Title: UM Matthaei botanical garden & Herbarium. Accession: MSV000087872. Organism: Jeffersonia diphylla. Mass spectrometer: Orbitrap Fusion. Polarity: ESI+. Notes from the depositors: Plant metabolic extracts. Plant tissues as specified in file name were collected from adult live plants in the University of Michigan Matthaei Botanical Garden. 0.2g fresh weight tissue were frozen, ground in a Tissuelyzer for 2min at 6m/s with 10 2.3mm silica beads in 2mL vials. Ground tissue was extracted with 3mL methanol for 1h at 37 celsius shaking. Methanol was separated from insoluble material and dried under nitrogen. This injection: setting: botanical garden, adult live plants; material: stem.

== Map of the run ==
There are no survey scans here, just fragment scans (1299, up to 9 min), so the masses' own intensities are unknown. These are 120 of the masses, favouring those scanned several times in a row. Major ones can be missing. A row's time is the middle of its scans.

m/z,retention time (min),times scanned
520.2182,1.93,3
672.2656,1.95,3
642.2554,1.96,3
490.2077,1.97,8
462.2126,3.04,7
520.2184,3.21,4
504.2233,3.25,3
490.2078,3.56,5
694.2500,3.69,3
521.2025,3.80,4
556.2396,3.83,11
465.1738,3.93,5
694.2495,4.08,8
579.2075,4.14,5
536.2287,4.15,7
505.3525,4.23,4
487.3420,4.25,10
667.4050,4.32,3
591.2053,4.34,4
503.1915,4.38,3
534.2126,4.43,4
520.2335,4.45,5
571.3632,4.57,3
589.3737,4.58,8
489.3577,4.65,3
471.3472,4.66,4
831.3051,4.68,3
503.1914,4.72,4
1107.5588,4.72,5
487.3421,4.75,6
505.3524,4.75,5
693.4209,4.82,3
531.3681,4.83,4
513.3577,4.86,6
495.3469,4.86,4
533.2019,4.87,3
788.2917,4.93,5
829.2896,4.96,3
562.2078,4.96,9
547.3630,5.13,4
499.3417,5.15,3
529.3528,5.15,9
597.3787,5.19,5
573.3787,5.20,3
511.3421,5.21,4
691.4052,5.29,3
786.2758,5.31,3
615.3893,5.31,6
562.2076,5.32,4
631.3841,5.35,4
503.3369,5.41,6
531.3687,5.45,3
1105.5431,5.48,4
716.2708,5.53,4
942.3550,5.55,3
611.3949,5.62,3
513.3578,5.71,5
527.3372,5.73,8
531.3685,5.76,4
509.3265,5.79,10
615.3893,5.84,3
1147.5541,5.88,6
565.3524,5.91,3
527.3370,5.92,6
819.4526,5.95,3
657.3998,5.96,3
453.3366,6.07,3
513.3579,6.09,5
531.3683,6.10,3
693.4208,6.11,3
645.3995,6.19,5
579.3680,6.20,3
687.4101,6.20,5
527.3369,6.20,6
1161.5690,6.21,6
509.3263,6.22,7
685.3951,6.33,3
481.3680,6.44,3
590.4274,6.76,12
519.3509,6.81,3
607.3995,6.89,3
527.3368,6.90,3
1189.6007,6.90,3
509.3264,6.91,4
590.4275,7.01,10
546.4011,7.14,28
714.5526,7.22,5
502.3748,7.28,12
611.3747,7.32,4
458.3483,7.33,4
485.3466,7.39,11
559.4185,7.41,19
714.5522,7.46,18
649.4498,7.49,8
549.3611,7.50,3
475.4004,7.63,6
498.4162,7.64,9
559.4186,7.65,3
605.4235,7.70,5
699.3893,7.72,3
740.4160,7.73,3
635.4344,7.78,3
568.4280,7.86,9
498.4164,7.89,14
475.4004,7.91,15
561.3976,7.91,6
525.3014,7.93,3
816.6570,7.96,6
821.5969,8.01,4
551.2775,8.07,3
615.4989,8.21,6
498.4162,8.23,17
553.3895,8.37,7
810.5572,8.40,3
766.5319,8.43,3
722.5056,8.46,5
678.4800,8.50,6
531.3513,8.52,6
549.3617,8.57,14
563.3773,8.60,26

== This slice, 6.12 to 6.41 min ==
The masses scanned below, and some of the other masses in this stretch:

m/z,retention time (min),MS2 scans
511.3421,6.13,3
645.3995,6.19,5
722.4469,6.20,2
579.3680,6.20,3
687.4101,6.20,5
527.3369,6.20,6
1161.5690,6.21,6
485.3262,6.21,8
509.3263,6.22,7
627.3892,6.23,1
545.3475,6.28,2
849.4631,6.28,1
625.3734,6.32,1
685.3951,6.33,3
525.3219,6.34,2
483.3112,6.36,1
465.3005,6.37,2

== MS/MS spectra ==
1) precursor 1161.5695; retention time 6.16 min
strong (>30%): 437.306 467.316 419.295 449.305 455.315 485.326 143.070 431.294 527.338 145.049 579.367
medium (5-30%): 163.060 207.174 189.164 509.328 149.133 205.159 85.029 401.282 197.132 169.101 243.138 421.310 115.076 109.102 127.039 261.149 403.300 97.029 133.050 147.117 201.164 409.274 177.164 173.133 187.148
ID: [M+H]+ of C56H88O25; a weak lead is CCC(C)(OC(C)=O)C(=O)OC1C(OC(C)=O)C2(CO)C(CC1(C)C)C1=CCC3C4(C)CCC(OC5OC(C(=O)O)C(O)C(OC6OCC(O)C(O)C6O)C5OC5OC(CO)C(O)C(O)C5O)C(C)(C)C4CCC3(C)C1(C)C(O)C2O or something close to it. Confidence 0.51. Likely class: Prenol lipids.
Peak formulas, by exact mass: 85.029: C4H5O2+; 97.029: C5H5O2+; 109.102: C8H13+; 115.076: C6H11O2+; 127.039: C6H7O3+; 133.050: C5H9O4+; 143.070: C7H11O3+; 145.049: C6H9O4+; 147.117: C11H15+; 163.060: C6H11O5+; 169.101: C13H13+; 177.164: C13H21+; 187.148: C14H19+; 197.132: C15H17+; 201.164: C15H21+; 205.159: C14H21O+; 207.174: C14H23O+; 243.138: C16H19O2+; 261.149: C16H21O3+; 403.300: C29H39O+; 409.274: C27H37O3+; 419.295: C29H39O2+; 421.310: C29H41O2+; 431.294: C30H39O2+; 437.306: C29H41O3+; 449.305: C30H41O3+; 455.315: C29H43O4+; 467.316: C30H43O4+; 485.326: C30H45O5+; 509.328: C32H45O5+

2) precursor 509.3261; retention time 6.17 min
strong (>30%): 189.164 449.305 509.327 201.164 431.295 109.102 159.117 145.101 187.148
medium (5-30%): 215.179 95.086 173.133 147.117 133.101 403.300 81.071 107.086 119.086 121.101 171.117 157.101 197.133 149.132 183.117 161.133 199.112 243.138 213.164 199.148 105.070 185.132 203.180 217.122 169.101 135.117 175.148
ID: Ion formula probably C32H45O5+. Confidence 0.82.
Peak formulas, by exact mass: 81.071: C6H9+; 95.086: C7H11+; 105.070: C8H9+; 107.086: C8H11+; 109.102: C8H13+; 119.086: C9H11+; 121.101: C9H13+; 133.101: C10H13+; 135.117: C10H15+; 145.101: C11H13+; 147.117: C11H15+; 157.101: C12H13+; 161.133: C12H17+; 169.101: C13H13+; 171.117: C13H15+; 175.148: C13H19+; 183.117: C14H15+; 185.132: C14H17+; 187.148: C14H19+; 197.133: C15H17+; 199.112: C14H15O+; 199.148: C15H19+; 201.164: C15H21+; 203.180: C15H23+; 213.164: C16H21+; 215.179: C16H23+; 217.122: C14H17O2+; 243.138: C16H19O2+; 403.300: C29H39O+; 431.295: C30H39O2+ loss of C2H6O3; 449.305: C30H41O3+ loss of C2H4O2; 509.327: C32H45O5+ (precursor)

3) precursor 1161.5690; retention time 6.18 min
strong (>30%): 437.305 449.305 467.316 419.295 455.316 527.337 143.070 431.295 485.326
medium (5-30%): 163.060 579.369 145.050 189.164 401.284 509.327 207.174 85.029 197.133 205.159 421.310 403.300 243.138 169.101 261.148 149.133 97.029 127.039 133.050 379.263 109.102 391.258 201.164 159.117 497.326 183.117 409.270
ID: [M+H]+ of C56H88O25; a weak lead is CCC(C)(OC(C)=O)C(=O)OC1C(OC(C)=O)C2(CO)C(CC1(C)C)C1=CCC3C4(C)CCC(OC5OC(C(=O)O)C(O)C(OC6OCC(O)C(O)C6O)C5OC5OC(CO)C(O)C(O)C5O)C(C)(C)C4CCC3(C)C1(C)C(O)C2O or something close to it. Confidence 0.51. Likely class: Prenol lipids.
Peak formulas, by exact mass: 85.029: C4H5O2+; 97.029: C5H5O2+; 109.102: C8H13+; 127.039: C6H7O3+; 133.050: C5H9O4+; 143.070: C7H11O3+; 145.050: C6H9O4+; 163.060: C6H11O5+; 169.101: C13H13+; 183.117: C14H15+; 197.133: C15H17+; 201.164: C15H21+; 205.159: C14H21O+; 207.174: C14H23O+; 243.138: C16H19O2+; 261.148: C16H21O3+; 379.263: C26H35O2+; 401.284: C29H37O+; 403.300: C29H39O+; 419.295: C29H39O2+; 421.310: C29H41O2+; 431.295: C30H39O2+; 437.305: C29H41O3+; 449.305: C30H41O3+; 455.316: C29H43O4+; 467.316: C30H43O4+; 485.326: C30H45O5+; 497.326: C31H45O5+; 509.327: C32H45O5+

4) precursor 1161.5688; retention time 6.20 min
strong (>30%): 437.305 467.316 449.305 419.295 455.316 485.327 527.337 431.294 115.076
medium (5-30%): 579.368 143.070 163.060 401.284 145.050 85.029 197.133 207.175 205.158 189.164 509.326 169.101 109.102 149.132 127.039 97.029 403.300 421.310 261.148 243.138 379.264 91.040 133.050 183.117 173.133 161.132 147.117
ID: [M+H]+ of C56H88O25; a weak lead is CCC(C)(OC(C)=O)C(=O)OC1C(OC(C)=O)C2(CO)C(CC1(C)C)C1=CCC3C4(C)CCC(OC5OC(C(=O)O)C(O)C(OC6OCC(O)C(O)C6O)C5OC5OC(CO)C(O)C(O)C5O)C(C)(C)C4CCC3(C)C1(C)C(O)C2O or something close to it. Confidence 0.51.
Peak formulas, by exact mass: 85.029: C4H5O2+; 91.040: C3H7O3+; 97.029: C5H5O2+; 109.102: C8H13+; 115.076: C6H11O2+; 127.039: C6H7O3+; 133.050: C5H9O4+; 143.070: C7H11O3+; 145.050: C6H9O4+; 147.117: C11H15+; 161.132: C12H17+; 163.060: C6H11O5+; 169.101: C13H13+; 183.117: C14H15+; 197.133: C15H17+; 205.158: C14H21O+; 207.175: C14H23O+; 243.138: C16H19O2+; 261.148: C16H21O3+; 379.264: C26H35O2+; 401.284: C29H37O+; 403.300: C29H39O+; 419.295: C29H39O2+; 421.310: C29H41O2+; 431.294: C30H39O2+; 437.305: C29H41O3+; 449.305: C30H41O3+; 455.316: C29H43O4+; 467.316: C30H43O4+; 485.327: C30H45O5+; 509.326: C32H45O5+

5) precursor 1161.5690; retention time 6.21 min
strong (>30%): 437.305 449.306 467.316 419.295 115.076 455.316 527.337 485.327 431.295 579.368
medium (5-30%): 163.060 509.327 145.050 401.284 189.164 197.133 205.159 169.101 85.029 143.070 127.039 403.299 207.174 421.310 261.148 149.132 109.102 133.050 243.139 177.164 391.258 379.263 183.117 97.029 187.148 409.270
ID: [M+H]+ of C56H88O25; a weak lead is CCC(C)(OC(C)=O)C(=O)OC1C(OC(C)=O)C2(CO)C(CC1(C)C)C1=CCC3C4(C)CCC(OC5OC(C(=O)O)C(O)C(OC6OCC(O)C(O)C6O)C5OC5OC(CO)C(O)C(O)C5O)C(C)(C)C4CCC3(C)C1(C)C(O)C2O or something close to it. Confidence 0.51. Likely class: Prenol lipids.
Peak formulas, by exact mass: 85.029: C4H5O2+; 97.029: C5H5O2+; 109.102: C8H13+; 115.076: C6H11O2+; 127.039: C6H7O3+; 133.050: C5H9O4+; 143.070: C7H11O3+; 145.050: C6H9O4+; 163.060: C6H11O5+; 169.101: C13H13+; 177.164: C13H21+; 183.117: C14H15+; 187.148: C14H19+; 197.133: C15H17+; 205.159: C14H21O+; 207.174: C14H23O+; 243.139: C16H19O2+; 261.148: C16H21O3+; 379.263: C26H35O2+; 401.284: C29H37O+; 403.299: C29H39O+; 419.295: C29H39O2+; 421.310: C29H41O2+; 431.295: C30H39O2+; 437.305: C29H41O3+; 449.306: C30H41O3+; 455.316: C29H43O4+; 467.316: C30H43O4+; 485.327: C30H45O5+; 509.327: C32H45O5+

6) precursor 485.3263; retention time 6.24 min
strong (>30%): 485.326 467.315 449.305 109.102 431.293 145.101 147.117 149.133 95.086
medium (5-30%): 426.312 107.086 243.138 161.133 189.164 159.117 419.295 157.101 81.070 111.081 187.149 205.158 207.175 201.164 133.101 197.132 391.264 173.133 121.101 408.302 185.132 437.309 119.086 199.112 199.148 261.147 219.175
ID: Ion formula C30H45O5+; adduct and structure open. Confidence 1.00.
Peak formulas, by exact mass: 81.070: C6H9+; 95.086: C7H11+; 107.086: C8H11+; 109.102: C8H13+; 111.081: C7H11O+; 119.086: C9H11+; 121.101: C9H13+; 133.101: C10H13+; 145.101: C11H13+; 147.117: C11H15+; 157.101: C12H13+; 161.133: C12H17+; 185.132: C14H17+; 187.149: C14H19+; 197.132: C15H17+; 199.112: C14H15O+; 199.148: C15H19+; 201.164: C15H21+; 205.158: C14H21O+; 207.175: C14H23O+; 219.175: C15H23O+; 243.138: C16H19O2+; 261.147: C16H21O3+; 391.264: C27H35O2+; 408.302: C28H40O2+•; 419.295: C29H39O2+; 426.312: C28H42O3+•; 431.293: C30H39O2+ loss of 3 H2O; 449.305: C30H41O3+ loss of 2 H2O; 467.315: C30H43O4+ loss of H2O; 485.326: C30H45O5+ (precursor)

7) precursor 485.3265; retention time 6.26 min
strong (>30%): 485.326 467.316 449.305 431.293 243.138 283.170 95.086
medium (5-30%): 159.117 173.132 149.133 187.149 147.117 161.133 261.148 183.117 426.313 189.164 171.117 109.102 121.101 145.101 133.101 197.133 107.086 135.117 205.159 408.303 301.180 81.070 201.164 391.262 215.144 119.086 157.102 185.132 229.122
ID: Ion formula C30H45O5+; adduct and structure open. Confidence 1.00.
Peak formulas, by exact mass: 81.070: C6H9+; 95.086: C7H11+; 107.086: C8H11+; 109.102: C8H13+; 119.086: C9H11+; 121.101: C9H13+; 133.101: C10H13+; 135.117: C10H15+; 145.101: C11H13+; 147.117: C11H15+; 157.102: C12H13+; 161.133: C12H17+; 171.117: C13H15+; 183.117: C14H15+; 185.132: C14H17+; 187.149: C14H19+; 197.133: C15H17+; 201.164: C15H21+; 205.159: C14H21O+; 215.144: C15H19O+; 229.122: C15H17O2+; 243.138: C16H19O2+; 261.148: C16H21O3+; 283.170: C19H23O2+; 301.180: C19H25O3+; 391.262: C27H35O2+; 408.303: C28H40O2+•; 426.313: C28H42O3+•; 431.293: C30H39O2+ loss of 3 H2O; 449.305: C30H41O3+ loss of 2 H2O; 467.316: C30H43O4+ loss of H2O; 485.326: C30H45O5+ (precursor)

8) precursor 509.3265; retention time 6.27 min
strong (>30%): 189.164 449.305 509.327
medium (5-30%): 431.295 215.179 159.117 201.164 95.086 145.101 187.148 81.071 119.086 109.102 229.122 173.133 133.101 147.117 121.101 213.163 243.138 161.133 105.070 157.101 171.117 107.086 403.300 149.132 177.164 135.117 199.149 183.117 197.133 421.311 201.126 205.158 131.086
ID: Ion formula probably C32H45O5+. Confidence 0.82.
Peak formulas, by exact mass: 81.071: C6H9+; 95.086: C7H11+; 105.070: C8H9+; 107.086: C8H11+; 109.102: C8H13+; 119.086: C9H11+; 121.101: C9H13+; 131.086: C10H11+; 133.101: C10H13+; 135.117: C10H15+; 145.101: C11H13+; 147.117: C11H15+; 157.101: C12H13+; 161.133: C12H17+; 171.117: C13H15+; 177.164: C13H21+; 183.117: C14H15+; 187.148: C14H19+; 197.133: C15H17+; 199.149: C15H19+; 201.164: C15H21+; 205.158: C14H21O+; 213.163: C16H21+; 215.179: C16H23+; 229.122: C15H17O2+; 243.138: C16H19O2+; 403.300: C29H39O+; 421.311: C29H41O2+ loss of C3H4O3; 431.295: C30H39O2+ loss of C2H6O3; 449.305: C30H41O3+ loss of C2H4O2; 509.327: C32H45O5+ (precursor)

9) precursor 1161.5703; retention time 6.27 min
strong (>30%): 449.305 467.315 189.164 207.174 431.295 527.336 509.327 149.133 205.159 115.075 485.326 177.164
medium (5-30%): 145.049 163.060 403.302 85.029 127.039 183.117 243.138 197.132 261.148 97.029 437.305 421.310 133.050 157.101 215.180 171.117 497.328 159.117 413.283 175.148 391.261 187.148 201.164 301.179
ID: [M+H]+ of C56H88O25; a weak lead is CCC(C)(OC(C)=O)C(=O)OC1C(OC(C)=O)C2(CO)C(CC1(C)C)C1=CCC3C4(C)CCC(OC5OC(C(=O)O)C(O)C(OC6OCC(O)C(O)C6O)C5OC5OC(CO)C(O)C(O)C5O)C(C)(C)C4CCC3(C)C1(C)C(O)C2O or something close to it. Confidence 0.50. Likely class: Prenol lipids.
Peak formulas, by exact mass: 85.029: C4H5O2+; 97.029: C5H5O2+; 115.075: C6H11O2+; 127.039: C6H7O3+; 133.050: C5H9O4+; 145.049: C6H9O4+; 157.101: C12H13+; 163.060: C6H11O5+; 171.117: C13H15+; 175.148: C13H19+; 177.164: C13H21+; 183.117: C14H15+; 187.148: C14H19+; 197.132: C15H17+; 201.164: C15H21+; 205.159: C14H21O+; 207.174: C14H23O+; 215.180: C16H23+; 243.138: C16H19O2+; 261.148: C16H21O3+; 301.179: C19H25O3+; 413.283: C30H37O+; 421.310: C29H41O2+; 431.295: C30H39O2+; 437.305: C29H41O3+; 449.305: C30H41O3+; 467.315: C30H43O4+; 485.326: C30H45O5+; 497.328: C31H45O5+; 509.327: C32H45O5+

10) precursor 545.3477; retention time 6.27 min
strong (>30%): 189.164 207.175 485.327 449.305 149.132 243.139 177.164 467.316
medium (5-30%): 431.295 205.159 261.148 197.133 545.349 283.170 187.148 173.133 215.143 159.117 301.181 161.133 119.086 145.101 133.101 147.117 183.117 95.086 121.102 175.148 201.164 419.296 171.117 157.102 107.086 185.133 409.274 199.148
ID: Ion formula C32H49O7+; adduct and structure open. Confidence 1.00.
Peak formulas, by exact mass: 95.086: C7H11+; 107.086: C8H11+; 119.086: C9H11+; 121.102: C9H13+; 133.101: C10H13+; 145.101: C11H13+; 147.117: C11H15+; 157.102: C12H13+; 161.133: C12H17+; 171.117: C13H15+; 175.148: C13H19+; 177.164: C13H21+; 183.117: C14H15+; 185.133: C14H17+; 187.148: C14H19+; 197.133: C15H17+; 199.148: C15H19+; 201.164: C15H21+; 205.159: C14H21O+; 207.175: C14H23O+; 215.143: C15H19O+; 243.139: C16H19O2+; 261.148: C16H21O3+; 283.170: C19H23O2+; 301.181: C19H25O3+; 409.274: C27H37O3+; 419.296: C29H39O2+; 431.295: C30H39O2+; 449.305: C30H41O3+; 467.316: C30H43O4+ loss of C2H6O3; 485.327: C30H45O5+ loss of C2H4O2; 545.349: C32H49O7+ (precursor)

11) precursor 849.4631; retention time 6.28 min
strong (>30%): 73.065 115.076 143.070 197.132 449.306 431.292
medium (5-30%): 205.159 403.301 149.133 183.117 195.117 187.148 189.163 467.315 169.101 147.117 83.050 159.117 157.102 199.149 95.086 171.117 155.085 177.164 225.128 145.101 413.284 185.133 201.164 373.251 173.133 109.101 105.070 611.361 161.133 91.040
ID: Ion formula probably C45H69O15+. This ion alone may not settle the call. Confidence 0.58.
Peak formulas, by exact mass: 73.065: C4H9O+; 83.050: C5H7O+; 91.040: C3H7O3+; 95.086: C7H11+; 105.070: C8H9+; 109.101: C8H13+; 115.076: C6H11O2+; 143.070: C7H11O3+; 145.101: C11H13+; 147.117: C11H15+; 155.085: C12H11+; 157.102: C12H13+; 161.133: C12H17+; 169.101: C13H13+; 171.117: C13H15+; 177.164: C13H21+; 183.117: C14H15+; 185.133: C14H17+; 187.148: C14H19+; 195.117: C15H15+; 197.132: C15H17+; 199.149: C15H19+; 201.164: C15H21+; 205.159: C14H21O+; 225.128: C16H17O+; 373.251: C27H33O+; 403.301: C29H39O+; 413.284: C30H37O+; 449.306: C30H41O3+; 467.315: C30H43O4+; 611.361: C36H51O8+

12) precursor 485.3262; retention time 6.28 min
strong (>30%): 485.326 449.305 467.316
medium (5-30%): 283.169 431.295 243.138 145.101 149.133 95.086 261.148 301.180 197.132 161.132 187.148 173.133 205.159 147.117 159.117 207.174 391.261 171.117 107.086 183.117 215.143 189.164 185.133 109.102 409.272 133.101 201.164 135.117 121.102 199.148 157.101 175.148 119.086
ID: Ion formula C30H45O5+; adduct and structure open. Confidence 0.99.
Peak formulas, by exact mass: 95.086: C7H11+; 107.086: C8H11+; 109.102: C8H13+; 119.086: C9H11+; 121.102: C9H13+; 133.101: C10H13+; 135.117: C10H15+; 145.101: C11H13+; 147.117: C11H15+; 157.101: C12H13+; 161.132: C12H17+; 171.117: C13H15+; 175.148: C13H19+; 183.117: C14H15+; 185.133: C14H17+; 187.148: C14H19+; 197.132: C15H17+; 199.148: C15H19+; 201.164: C15H21+; 205.159: C14H21O+; 207.174: C14H23O+; 215.143: C15H19O+; 243.138: C16H19O2+; 261.148: C16H21O3+; 283.169: C19H23O2+; 301.180: C19H25O3+; 409.272: C27H37O3+ loss of C3H8O2; 431.295: C30H39O2+ loss of 3 H2O; 449.305: C30H41O3+ loss of 2 H2O; 467.316: C30H43O4+ loss of H2O; 485.326: C30H45O5+ (precursor)

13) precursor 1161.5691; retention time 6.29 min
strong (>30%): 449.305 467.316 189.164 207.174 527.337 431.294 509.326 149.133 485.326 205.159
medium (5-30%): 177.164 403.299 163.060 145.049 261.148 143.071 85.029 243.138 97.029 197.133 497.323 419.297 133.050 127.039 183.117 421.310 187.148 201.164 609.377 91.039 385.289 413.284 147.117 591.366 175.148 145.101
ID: [M+H]+ of C56H88O25; a weak lead is CCC(C)(OC(C)=O)C(=O)OC1C(OC(C)=O)C2(CO)C(CC1(C)C)C1=CCC3C4(C)CCC(OC5OC(C(=O)O)C(O)C(OC6OCC(O)C(O)C6O)C5OC5OC(CO)C(O)C(O)C5O)C(C)(C)C4CCC3(C)C1(C)C(O)C2O or something close to it. Confidence 0.50.
Peak formulas, by exact mass: 85.029: C4H5O2+; 91.039: C3H7O3+; 97.029: C5H5O2+; 127.039: C6H7O3+; 133.050: C5H9O4+; 143.071: C7H11O3+; 145.049: C6H9O4+; 145.101: C11H13+; 147.117: C11H15+; 163.060: C6H11O5+; 175.148: C13H19+; 177.164: C13H21+; 183.117: C14H15+; 187.148: C14H19+; 197.133: C15H17+; 201.164: C15H21+; 205.159: C14H21O+; 207.174: C14H23O+; 243.138: C16H19O2+; 261.148: C16H21O3+; 385.289: C29H37+; 403.299: C29H39O+; 413.284: C30H37O+; 419.297: C29H39O2+; 421.310: C29H41O2+; 431.294: C30H39O2+; 449.305: C30H41O3+; 467.316: C30H43O4+; 485.326: C30H45O5+; 509.326: C32H45O5+

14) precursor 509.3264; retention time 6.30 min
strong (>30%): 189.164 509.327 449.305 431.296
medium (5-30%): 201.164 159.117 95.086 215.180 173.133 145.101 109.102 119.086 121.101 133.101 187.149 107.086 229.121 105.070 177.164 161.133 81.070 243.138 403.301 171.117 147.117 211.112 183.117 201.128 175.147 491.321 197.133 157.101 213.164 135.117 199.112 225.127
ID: Ion formula probably C32H45O5+. Confidence 0.82.
Peak formulas, by exact mass: 81.070: C6H9+; 95.086: C7H11+; 105.070: C8H9+; 107.086: C8H11+; 109.102: C8H13+; 119.086: C9H11+; 121.101: C9H13+; 133.101: C10H13+; 135.117: C10H15+; 145.101: C11H13+; 147.117: C11H15+; 157.101: C12H13+; 161.133: C12H17+; 171.117: C13H15+; 175.147: C13H19+; 177.164: C13H21+; 183.117: C14H15+; 187.149: C14H19+; 197.133: C15H17+; 199.112: C14H15O+; 201.128: C14H17O+; 201.164: C15H21+; 211.112: C15H15O+; 213.164: C16H21+; 215.180: C16H23+; 225.127: C16H17O+; 229.121: C15H17O2+; 243.138: C16H19O2+; 403.301: C29H39O+; 431.296: C30H39O2+ loss of C2H6O3; 449.305: C30H41O3+ loss of C2H4O2; 509.327: C32H45O5+ (precursor)

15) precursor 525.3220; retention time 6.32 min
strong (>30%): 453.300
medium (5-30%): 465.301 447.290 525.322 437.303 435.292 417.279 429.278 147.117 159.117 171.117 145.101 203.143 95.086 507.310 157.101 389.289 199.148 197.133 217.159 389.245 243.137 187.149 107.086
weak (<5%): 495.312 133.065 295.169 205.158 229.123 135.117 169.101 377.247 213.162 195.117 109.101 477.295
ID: Ion formula probably C32H45O6+. Confidence 0.84.
Peak formulas, by exact mass: 95.086: C7H11+; 107.086: C8H11+; 133.065: C9H9O+; 135.117: C10H15+; 145.101: C11H13+; 147.117: C11H15+; 157.101: C12H13+; 169.101: C13H13+; 171.117: C13H15+; 187.149: C14H19+; 197.133: C15H17+; 199.148: C15H19+; 203.143: C14H19O+; 205.158: C14H21O+; 217.159: C15H21O+; 229.123: C15H17O2+; 243.137: C16H19O2+; 295.169: C20H23O2+; 417.279: C29H37O2+; 429.278: C30H37O2+; 435.292: C29H39O3+ loss of C3H6O3; 437.303: C29H41O3+ loss of C3H4O3; 447.290: C30H39O3+ loss of C2H6O3; 453.300: C29H41O4+ loss of C3H4O2; 465.301: C30H41O4+ loss of C2H4O2; 495.312: C31H43O5+ loss of CH2O; 507.310: C32H43O5+ loss of H2O; 525.322: C32H45O6+ (precursor)

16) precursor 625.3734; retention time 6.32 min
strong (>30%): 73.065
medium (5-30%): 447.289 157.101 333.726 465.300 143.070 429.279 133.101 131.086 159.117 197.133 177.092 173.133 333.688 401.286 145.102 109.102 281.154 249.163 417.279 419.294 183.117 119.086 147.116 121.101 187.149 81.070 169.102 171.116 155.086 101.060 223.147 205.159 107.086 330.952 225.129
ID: Ion formula probably C37H53O8+. Confidence 0.54.
Peak formulas, by exact mass: 73.065: C4H9O+; 81.070: C6H9+; 101.060: C5H9O2+; 107.086: C8H11+; 109.102: C8H13+; 119.086: C9H11+; 121.101: C9H13+; 131.086: C10H11+; 133.101: C10H13+; 143.070: C7H11O3+; 145.102: C11H13+; 147.116: C11H15+; 155.086: C12H11+; 157.101: C12H13+; 169.102: C13H13+; 171.116: C13H15+; 177.092: C11H13O2+; 183.117: C14H15+; 187.149: C14H19+; 197.133: C15H17+; 205.159: C14H21O+; 223.147: C17H19+; 225.129: C16H17O+; 249.163: C19H21+; 281.154: C19H21O2+; 401.286: C29H37O+; 417.279: C29H37O2+; 419.294: C29H39O2+; 429.279: C30H37O2+; 447.289: C30H39O3+; 465.300: C30H41O4+

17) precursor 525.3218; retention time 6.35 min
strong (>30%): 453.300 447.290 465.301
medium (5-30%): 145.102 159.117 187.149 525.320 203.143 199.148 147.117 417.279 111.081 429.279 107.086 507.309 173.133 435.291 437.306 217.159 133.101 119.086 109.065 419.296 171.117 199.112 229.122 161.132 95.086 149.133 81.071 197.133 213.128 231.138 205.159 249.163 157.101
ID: Ion formula probably C32H45O6+. Confidence 0.84.
Peak formulas, by exact mass: 81.071: C6H9+; 95.086: C7H11+; 107.086: C8H11+; 109.065: C7H9O+; 111.081: C7H11O+; 119.086: C9H11+; 133.101: C10H13+; 145.102: C11H13+; 147.117: C11H15+; 157.101: C12H13+; 161.132: C12H17+; 171.117: C13H15+; 187.149: C14H19+; 197.133: C15H17+; 199.112: C14H15O+; 199.148: C15H19+; 203.143: C14H19O+; 205.159: C14H21O+; 213.128: C15H17O+; 217.159: C15H21O+; 229.122: C15H17O2+; 231.138: C15H19O2+; 249.163: C19H21+; 417.279: C29H37O2+; 419.296: C29H39O2+; 429.279: C30H37O2+; 435.291: C29H39O3+ loss of C3H6O3; 437.306: C29H41O3+ loss of C3H4O3; 447.290: C30H39O3+ loss of C2H6O3; 453.300: C29H41O4+ loss of C3H4O2; 465.301: C30H41O4+ loss of C2H4O2; 507.309: C32H43O5+ loss of H2O; 525.320: C32H45O6+ (precursor)

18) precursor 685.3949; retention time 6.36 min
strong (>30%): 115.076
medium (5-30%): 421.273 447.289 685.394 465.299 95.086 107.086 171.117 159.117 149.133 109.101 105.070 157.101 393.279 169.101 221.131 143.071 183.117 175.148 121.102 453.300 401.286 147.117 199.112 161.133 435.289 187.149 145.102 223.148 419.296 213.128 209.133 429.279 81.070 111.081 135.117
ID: Ion formula C39H57O10+; adduct and structure open. A better scan would help confirm this. Confidence 0.92.
Peak formulas, by exact mass: 81.070: C6H9+; 95.086: C7H11+; 105.070: C8H9+; 107.086: C8H11+; 109.101: C8H13+; 111.081: C7H11O+; 115.076: C6H11O2+; 121.102: C9H13+; 135.117: C10H15+; 143.071: C7H11O3+; 145.102: C11H13+; 147.117: C11H15+; 157.101: C12H13+; 161.133: C12H17+; 169.101: C13H13+; 171.117: C13H15+; 175.148: C13H19+; 183.117: C14H15+; 187.149: C14H19+; 199.112: C14H15O+; 209.133: C16H17+; 213.128: C15H17O+; 223.148: C17H19+; 393.279: C27H37O2+; 401.286: C29H37O+; 419.296: C29H39O2+; 421.273: C28H37O3+; 429.279: C30H37O2+; 435.289: C29H39O3+; 447.289: C30H39O3+; 453.300: C29H41O4+; 465.299: C30H41O4+; 685.394: C39H57O10+ (precursor)

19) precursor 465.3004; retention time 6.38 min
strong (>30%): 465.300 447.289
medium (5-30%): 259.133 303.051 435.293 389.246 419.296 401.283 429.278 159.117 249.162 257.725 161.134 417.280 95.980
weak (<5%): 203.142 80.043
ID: Ion formula probably C30H41O4+. Confidence 0.76.
Peak formulas, by exact mass: 259.133: C16H19O3+; 389.246: C27H33O2+ loss of C3H8O2; 401.283: C29H37O+ loss of CH2O2 + H2O; 417.280: C29H37O2+ loss of CH4O2; 419.296: C29H39O2+ loss of CH2O2; 429.278: C30H37O2+ loss of 2 H2O; 447.289: C30H39O3+ loss of H2O; 465.300: C30H41O4+ (precursor)
Ranked candidates: Coronalolide, C=C1C(=O)OC2CC3C4(C)CCC(C(C)CCC=C(C)C=O)C4(C)CCC34CC4(CCC(=O)O)C12 as [M+H-H2O]+ (17%); CC(=CCCC(C)C1CCC2(C)C3=CCC4C(C)(C)C(=O)C=CC45CC35C(=O)CC12C)C(=O)O as [M+H]+ (5%); none of these (78%)

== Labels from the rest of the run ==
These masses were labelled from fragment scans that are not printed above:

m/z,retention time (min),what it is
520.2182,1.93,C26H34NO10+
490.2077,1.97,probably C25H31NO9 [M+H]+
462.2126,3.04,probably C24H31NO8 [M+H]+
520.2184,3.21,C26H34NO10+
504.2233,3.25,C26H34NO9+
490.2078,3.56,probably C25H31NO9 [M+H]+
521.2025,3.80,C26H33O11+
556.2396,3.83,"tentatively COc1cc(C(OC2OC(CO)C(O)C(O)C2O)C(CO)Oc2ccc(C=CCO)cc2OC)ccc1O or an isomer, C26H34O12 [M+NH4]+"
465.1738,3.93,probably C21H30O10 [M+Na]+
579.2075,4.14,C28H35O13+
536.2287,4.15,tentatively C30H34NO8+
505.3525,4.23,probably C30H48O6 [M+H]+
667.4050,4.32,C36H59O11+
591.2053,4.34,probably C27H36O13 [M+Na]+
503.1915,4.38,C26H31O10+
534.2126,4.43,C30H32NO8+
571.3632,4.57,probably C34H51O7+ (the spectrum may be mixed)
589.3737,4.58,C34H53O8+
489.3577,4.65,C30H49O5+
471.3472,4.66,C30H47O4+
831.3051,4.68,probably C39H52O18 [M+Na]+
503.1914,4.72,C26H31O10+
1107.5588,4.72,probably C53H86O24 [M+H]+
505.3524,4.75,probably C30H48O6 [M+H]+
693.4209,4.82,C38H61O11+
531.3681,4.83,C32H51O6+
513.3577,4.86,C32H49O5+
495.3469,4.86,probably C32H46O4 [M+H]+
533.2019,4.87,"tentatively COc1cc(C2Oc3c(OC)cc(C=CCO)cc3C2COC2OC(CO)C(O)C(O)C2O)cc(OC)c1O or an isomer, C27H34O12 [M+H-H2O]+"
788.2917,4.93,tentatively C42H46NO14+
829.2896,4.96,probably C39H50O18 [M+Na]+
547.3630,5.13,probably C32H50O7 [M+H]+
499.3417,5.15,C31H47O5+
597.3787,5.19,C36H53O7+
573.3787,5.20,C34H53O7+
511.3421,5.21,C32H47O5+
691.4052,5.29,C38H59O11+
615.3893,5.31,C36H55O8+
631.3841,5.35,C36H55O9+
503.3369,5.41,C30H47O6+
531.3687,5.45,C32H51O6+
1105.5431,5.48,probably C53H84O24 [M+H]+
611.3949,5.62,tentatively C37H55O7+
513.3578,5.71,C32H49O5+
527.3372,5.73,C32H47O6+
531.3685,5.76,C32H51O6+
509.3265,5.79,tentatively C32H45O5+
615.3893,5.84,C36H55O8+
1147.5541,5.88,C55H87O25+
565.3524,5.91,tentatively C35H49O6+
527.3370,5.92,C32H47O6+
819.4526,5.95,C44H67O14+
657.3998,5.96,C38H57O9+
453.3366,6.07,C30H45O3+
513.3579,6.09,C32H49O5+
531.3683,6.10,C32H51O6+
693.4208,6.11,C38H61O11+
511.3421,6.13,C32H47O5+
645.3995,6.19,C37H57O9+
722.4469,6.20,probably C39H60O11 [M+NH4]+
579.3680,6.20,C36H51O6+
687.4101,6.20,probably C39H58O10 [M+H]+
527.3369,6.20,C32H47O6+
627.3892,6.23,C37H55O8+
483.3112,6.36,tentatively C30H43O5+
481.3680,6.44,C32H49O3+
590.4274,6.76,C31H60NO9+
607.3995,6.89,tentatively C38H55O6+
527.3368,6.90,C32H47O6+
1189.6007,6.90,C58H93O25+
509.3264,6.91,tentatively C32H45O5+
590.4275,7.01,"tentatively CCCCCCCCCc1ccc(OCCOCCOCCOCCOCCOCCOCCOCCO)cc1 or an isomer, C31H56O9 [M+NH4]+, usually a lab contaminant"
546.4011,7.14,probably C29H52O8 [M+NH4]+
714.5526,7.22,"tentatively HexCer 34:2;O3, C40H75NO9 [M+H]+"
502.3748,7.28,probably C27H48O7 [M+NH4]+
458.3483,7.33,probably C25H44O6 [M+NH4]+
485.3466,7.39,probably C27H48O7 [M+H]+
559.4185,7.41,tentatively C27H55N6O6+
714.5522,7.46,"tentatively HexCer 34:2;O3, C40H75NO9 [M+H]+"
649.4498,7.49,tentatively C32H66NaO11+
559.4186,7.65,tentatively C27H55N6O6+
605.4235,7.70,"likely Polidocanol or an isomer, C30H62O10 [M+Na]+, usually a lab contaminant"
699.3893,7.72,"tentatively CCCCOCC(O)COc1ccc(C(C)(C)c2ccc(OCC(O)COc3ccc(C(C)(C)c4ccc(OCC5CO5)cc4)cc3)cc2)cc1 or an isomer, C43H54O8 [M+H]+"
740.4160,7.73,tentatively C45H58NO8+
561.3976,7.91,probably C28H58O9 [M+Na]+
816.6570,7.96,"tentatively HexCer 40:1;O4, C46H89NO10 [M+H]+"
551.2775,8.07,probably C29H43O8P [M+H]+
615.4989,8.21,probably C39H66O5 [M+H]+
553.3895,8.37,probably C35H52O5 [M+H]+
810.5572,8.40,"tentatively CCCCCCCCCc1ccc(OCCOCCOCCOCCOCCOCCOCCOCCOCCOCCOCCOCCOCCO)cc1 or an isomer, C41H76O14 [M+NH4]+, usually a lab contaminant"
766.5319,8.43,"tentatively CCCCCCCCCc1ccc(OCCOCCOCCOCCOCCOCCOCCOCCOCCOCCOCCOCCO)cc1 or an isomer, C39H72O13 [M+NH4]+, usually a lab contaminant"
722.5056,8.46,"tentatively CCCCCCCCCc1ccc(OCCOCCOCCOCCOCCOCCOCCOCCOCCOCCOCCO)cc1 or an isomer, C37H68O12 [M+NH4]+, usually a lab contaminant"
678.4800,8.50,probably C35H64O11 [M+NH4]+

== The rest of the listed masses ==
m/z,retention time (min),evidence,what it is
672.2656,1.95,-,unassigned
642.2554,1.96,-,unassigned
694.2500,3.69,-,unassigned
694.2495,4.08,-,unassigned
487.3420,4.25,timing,probably [M+H-H2O]+ of the molecule that gives 505.3525 (C30H48O6)
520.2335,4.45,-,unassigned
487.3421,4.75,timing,probably [M+H-H2O]+ of the molecule that gives 505.3524 (C30H48O6)
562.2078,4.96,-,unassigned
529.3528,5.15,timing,probably [M+H-H2O]+ of the molecule that gives 547.3630 (C32H50O7)
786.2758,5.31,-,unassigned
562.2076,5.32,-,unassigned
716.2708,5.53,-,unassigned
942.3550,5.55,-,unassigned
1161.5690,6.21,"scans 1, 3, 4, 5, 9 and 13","tentatively CCC(C)(OC(C)=O)C(=O)OC1C(OC(C)=O)C2(CO)C(CC1(C)C)C1=CCC3C4(C)CCC(OC5OC(C(=O)O)C(O)C(OC6OCC(O)C(O)C6O)C5OC5OC(CO)C(O)C(O)C5O)C(C)(C)C4CCC3(C)C1(C)C(O)C2O or an isomer, C56H88O25 [M+H]+"
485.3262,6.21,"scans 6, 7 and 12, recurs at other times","C30H45O5+ (perhaps background, or a peak's tail)"
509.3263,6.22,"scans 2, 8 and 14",tentatively C32H45O5+
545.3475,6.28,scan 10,C32H49O7+
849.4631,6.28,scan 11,tentatively C45H69O15+
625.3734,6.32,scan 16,tentatively C37H53O8+
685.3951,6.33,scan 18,probably C39H57O10+
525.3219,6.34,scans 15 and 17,tentatively C32H45O6+
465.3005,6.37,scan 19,tentatively C30H41O4+
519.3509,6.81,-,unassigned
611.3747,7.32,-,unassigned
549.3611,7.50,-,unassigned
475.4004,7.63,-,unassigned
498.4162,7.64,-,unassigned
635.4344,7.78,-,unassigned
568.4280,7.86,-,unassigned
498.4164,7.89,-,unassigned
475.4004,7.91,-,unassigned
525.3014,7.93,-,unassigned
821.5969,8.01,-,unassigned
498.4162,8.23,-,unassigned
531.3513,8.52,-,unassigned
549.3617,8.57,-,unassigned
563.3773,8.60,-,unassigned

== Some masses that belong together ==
- At 4.23 min, 2 masses probably come from one molecule, C30H48O6: 505.3525 [M+H]+ and 487.3420 [M+H-H2O]+.
- At 4.75 min, 2 masses probably come from one molecule, C30H48O6: 505.3524 [M+H]+ and 487.3421 [M+H-H2O]+.
- At 5.13 min, 2 masses probably come from one molecule, C32H50O7: 547.3630 [M+H]+ and 529.3528 [M+H-H2O]+.